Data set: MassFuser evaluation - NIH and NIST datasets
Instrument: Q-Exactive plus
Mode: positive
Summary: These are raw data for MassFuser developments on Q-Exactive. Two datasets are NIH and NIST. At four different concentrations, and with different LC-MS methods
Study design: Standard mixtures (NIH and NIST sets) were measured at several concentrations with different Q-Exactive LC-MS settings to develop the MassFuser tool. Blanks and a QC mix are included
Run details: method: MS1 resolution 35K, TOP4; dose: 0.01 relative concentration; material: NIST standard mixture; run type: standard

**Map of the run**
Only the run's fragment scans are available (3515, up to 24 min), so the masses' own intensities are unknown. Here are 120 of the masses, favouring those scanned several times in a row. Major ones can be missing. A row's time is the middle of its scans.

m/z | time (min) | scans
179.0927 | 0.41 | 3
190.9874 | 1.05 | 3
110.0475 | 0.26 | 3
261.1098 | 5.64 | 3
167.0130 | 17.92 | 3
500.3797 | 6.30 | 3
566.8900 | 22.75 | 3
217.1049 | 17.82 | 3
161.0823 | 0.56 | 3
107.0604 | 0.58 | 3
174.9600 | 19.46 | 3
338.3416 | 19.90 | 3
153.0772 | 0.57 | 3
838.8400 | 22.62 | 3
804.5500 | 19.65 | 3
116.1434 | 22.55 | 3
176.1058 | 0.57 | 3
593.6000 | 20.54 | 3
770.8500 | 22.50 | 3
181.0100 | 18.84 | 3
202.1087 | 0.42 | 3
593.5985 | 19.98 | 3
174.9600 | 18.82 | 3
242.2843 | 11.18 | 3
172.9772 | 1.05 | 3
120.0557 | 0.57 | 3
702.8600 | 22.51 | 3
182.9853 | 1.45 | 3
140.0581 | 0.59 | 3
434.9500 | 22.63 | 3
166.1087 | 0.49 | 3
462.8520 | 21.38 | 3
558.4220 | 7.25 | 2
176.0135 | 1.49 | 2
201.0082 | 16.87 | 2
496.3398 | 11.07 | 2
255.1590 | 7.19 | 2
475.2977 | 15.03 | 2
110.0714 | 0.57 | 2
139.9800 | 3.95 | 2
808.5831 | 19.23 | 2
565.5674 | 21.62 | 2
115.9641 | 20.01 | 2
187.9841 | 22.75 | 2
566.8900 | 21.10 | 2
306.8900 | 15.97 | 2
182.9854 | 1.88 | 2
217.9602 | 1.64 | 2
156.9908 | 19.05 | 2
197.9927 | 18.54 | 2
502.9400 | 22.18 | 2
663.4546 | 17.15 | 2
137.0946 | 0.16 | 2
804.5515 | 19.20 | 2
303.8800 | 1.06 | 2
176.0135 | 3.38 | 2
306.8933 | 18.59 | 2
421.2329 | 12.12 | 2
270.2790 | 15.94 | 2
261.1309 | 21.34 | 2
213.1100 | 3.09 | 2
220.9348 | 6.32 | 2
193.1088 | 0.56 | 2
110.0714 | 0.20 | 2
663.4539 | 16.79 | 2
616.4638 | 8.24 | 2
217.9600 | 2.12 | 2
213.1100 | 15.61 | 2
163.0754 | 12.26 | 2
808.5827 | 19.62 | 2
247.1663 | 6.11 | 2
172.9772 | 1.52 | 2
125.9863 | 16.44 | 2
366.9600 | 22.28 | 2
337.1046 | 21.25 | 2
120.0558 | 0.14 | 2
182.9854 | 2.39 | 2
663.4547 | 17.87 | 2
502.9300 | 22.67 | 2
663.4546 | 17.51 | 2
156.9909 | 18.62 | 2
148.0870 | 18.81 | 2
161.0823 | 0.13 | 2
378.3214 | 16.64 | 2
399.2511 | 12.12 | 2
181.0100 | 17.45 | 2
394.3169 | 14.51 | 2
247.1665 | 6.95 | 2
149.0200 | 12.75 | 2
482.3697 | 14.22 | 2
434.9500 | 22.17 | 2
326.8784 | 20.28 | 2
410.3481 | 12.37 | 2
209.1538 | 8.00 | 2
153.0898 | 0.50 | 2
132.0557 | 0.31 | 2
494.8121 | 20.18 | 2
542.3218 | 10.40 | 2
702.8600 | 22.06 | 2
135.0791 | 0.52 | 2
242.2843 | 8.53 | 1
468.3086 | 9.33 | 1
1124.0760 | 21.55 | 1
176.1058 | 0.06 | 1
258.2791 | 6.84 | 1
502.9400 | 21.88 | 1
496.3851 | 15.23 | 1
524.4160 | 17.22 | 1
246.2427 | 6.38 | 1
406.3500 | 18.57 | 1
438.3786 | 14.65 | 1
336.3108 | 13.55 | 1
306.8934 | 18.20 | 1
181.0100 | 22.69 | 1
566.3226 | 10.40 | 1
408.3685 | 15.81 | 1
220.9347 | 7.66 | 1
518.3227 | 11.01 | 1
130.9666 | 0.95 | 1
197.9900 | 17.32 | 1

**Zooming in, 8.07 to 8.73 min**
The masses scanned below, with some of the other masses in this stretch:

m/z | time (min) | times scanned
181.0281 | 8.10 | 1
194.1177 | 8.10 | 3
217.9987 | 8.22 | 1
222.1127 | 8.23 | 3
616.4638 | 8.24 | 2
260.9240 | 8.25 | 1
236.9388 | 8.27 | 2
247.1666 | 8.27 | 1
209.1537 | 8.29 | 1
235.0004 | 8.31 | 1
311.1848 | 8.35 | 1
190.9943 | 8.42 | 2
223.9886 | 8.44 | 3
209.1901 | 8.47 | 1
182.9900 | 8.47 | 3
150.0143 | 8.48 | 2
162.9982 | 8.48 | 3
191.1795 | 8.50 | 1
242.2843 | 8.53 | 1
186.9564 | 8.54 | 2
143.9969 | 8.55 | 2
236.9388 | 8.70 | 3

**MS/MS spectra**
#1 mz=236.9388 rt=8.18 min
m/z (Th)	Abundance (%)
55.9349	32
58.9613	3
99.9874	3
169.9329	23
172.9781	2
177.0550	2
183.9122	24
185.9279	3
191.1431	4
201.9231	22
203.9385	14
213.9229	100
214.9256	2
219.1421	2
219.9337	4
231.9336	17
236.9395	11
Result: Likely inorganic or metal-containing ion.

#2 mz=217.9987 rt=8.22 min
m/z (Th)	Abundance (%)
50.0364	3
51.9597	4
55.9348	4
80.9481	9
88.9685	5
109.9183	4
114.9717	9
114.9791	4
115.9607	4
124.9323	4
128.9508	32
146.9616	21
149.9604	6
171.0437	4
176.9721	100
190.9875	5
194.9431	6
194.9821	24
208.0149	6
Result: Likely inorganic or metal-containing ion.

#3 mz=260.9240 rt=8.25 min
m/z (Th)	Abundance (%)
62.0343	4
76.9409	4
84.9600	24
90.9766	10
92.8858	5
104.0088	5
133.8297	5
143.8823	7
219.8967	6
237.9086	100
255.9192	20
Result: Likely inorganic or metal-containing ion.

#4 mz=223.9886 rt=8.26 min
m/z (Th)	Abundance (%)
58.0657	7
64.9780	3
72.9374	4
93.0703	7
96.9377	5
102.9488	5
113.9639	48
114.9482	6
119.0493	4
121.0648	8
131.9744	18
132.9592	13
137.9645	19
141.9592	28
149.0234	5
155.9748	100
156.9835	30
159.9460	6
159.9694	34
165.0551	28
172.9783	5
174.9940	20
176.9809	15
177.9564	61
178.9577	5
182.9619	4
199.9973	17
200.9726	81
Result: Likely inorganic or metal-containing ion.

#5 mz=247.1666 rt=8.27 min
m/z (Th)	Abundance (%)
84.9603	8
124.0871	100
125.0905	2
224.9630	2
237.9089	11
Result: Tentative composition C12H19N6+.

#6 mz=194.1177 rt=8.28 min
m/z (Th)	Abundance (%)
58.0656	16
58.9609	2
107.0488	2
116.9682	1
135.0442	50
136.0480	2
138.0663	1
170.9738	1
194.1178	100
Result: Mass differences fit C3H9N to 135.0442. [M]+ of C11H16NO2; best candidate, uncertain: (4-carboxyphenyl)methyl-trimethylazanium, C[N+](C)(C)Cc1ccc(C(=O)O)cc1.
Possible structures for C11H16NO2 [M]+ (probability):
- (4-carboxyphenyl)methyl-trimethylazanium, C[N+](C)(C)Cc1ccc(C(=O)O)cc1, p=0.57
- (3-carboxyphenyl)methyl-trimethylazanium, C[N+](C)(C)Cc1cccc(C(=O)O)c1, p=0.06
- not listed, p=0.37

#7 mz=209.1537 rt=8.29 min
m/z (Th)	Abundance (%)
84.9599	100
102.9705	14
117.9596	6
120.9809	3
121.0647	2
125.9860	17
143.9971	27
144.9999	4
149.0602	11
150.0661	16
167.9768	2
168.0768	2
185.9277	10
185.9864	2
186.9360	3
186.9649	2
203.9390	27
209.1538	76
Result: Tentative composition C13H21O2+. This spectrum alone may not be enough to confirm it. Some main peaks are unassigned, so the spectrum may be mixed.

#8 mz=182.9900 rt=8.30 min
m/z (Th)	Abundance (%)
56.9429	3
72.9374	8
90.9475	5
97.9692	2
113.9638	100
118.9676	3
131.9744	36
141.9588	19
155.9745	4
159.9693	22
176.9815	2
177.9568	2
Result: Likely inorganic or metal-containing ion.

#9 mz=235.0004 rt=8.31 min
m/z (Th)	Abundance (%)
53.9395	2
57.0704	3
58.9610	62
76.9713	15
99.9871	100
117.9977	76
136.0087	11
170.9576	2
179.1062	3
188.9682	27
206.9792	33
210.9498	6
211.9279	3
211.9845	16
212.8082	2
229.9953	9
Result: Likely inorganic or metal-containing ion.

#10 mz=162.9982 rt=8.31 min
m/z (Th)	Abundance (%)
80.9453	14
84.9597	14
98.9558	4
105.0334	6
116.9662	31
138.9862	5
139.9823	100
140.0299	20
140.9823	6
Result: Likely inorganic or metal-containing ion.

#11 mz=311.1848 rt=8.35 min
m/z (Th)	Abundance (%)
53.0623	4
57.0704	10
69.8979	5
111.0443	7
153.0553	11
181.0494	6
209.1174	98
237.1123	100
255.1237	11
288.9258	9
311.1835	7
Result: Mass differences fit C4H8 to 255.1237. Likely formula C17H26O5 ([M+H]+, ion C17H27O5+).

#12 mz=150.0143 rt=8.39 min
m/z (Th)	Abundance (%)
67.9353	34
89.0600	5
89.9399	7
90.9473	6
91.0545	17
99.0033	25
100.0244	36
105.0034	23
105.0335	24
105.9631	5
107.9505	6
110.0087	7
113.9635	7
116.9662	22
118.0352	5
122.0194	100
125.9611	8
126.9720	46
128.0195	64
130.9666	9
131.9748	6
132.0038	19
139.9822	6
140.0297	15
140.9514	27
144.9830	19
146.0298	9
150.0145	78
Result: Mass differences fit H2O to 132.0038, CO to 122.0194. Formula: undetermined. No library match.

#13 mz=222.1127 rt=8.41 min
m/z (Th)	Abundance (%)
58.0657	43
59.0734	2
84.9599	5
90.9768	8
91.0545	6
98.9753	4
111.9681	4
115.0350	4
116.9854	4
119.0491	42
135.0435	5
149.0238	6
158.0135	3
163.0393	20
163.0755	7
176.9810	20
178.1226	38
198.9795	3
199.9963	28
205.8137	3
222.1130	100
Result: Mass differences fit CO2 to 178.1226, C3H9N to 163.0393. Tentative composition C12H16NO3+.

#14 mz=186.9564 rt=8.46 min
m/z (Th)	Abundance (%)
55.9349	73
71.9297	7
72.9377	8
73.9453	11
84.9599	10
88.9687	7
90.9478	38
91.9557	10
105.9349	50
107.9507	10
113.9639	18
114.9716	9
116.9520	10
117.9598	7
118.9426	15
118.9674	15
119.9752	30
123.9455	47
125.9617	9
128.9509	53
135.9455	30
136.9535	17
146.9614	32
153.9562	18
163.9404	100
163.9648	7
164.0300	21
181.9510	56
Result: Likely inorganic or metal-containing ion.

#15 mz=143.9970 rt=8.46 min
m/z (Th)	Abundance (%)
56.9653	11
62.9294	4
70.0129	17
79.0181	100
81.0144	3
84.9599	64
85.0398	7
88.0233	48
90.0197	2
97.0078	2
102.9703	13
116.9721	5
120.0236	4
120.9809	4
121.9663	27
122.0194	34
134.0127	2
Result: Formula: undetermined. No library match.

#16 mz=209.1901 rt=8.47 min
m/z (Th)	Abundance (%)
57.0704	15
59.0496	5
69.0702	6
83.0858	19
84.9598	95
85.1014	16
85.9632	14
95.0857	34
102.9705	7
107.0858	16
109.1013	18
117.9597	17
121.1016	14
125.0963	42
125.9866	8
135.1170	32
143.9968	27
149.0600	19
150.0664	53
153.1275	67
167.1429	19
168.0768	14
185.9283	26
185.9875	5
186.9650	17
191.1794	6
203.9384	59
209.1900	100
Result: Mass differences fit C3H6 to 167.1429, C4H8 to 153.1275. Likely formula C14H24O ([M+H]+, ion C14H25O+).

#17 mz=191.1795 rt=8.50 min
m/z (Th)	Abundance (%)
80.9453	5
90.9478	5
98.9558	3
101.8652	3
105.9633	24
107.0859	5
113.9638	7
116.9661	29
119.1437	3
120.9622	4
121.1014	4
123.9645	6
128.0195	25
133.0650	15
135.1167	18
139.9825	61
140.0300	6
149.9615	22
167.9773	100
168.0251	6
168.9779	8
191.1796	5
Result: Mass differences fit C4H8 to 135.1167. Composition C14H23+; not identified further. This scan alone may not settle the call. Some main peaks are unassigned, so the spectrum may be mixed.

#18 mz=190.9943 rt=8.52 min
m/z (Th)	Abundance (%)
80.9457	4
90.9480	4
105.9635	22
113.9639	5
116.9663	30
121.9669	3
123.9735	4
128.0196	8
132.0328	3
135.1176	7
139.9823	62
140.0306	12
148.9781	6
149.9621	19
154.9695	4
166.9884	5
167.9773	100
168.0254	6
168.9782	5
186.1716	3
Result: Likely inorganic or metal-containing ion.

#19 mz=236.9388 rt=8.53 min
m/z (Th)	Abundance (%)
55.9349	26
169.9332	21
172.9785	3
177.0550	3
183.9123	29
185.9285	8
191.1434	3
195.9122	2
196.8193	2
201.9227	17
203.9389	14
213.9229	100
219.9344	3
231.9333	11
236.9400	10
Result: Likely inorganic or metal-containing ion.

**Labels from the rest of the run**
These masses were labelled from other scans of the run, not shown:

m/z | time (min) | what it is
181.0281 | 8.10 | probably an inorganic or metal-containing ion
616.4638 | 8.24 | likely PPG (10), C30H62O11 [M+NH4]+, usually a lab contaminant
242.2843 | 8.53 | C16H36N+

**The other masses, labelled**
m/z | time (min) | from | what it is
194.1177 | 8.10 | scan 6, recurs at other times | tentatively (4-carboxyphenyl)methyl-trimethylazanium, C11H16NO2 [M]+, usually a lab contaminant (perhaps background, or a peak's tail)
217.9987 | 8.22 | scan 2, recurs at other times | probably an inorganic or metal-containing ion (perhaps background, or a peak's tail)
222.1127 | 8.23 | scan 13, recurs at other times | tentatively C12H16NO3+ (perhaps background, or a peak's tail)
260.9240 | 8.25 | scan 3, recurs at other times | probably an inorganic or metal-containing ion (perhaps background, or a peak's tail)
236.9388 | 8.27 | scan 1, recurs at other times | probably an inorganic or metal-containing ion (perhaps background, or a peak's tail)
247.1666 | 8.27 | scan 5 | tentatively C12H19N6+
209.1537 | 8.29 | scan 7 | tentatively C13H21O2+ (the spectrum may be mixed)
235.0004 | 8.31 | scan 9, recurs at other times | probably an inorganic or metal-containing ion (perhaps background, or a peak's tail)
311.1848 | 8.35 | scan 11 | probably C17H26O5 [M+H]+
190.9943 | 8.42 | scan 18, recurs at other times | probably an inorganic or metal-containing ion (perhaps background, or a peak's tail)
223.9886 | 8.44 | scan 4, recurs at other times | probably an inorganic or metal-containing ion (perhaps background, or a peak's tail)
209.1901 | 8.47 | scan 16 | probably C14H24O [M+H]+
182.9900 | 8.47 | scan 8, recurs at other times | probably an inorganic or metal-containing ion (perhaps background, or a peak's tail)
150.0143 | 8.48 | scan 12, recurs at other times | not assigned (perhaps background, or a peak's tail)
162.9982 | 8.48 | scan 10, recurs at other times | probably an inorganic or metal-containing ion (perhaps background, or a peak's tail)
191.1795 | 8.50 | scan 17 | probably C14H23+ (the spectrum may be mixed)
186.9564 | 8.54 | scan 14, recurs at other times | probably an inorganic or metal-containing ion (perhaps background, or a peak's tail)
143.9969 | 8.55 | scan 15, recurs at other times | not assigned (perhaps background, or a peak's tail)
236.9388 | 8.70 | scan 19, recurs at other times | probably an inorganic or metal-containing ion (perhaps background, or a peak's tail)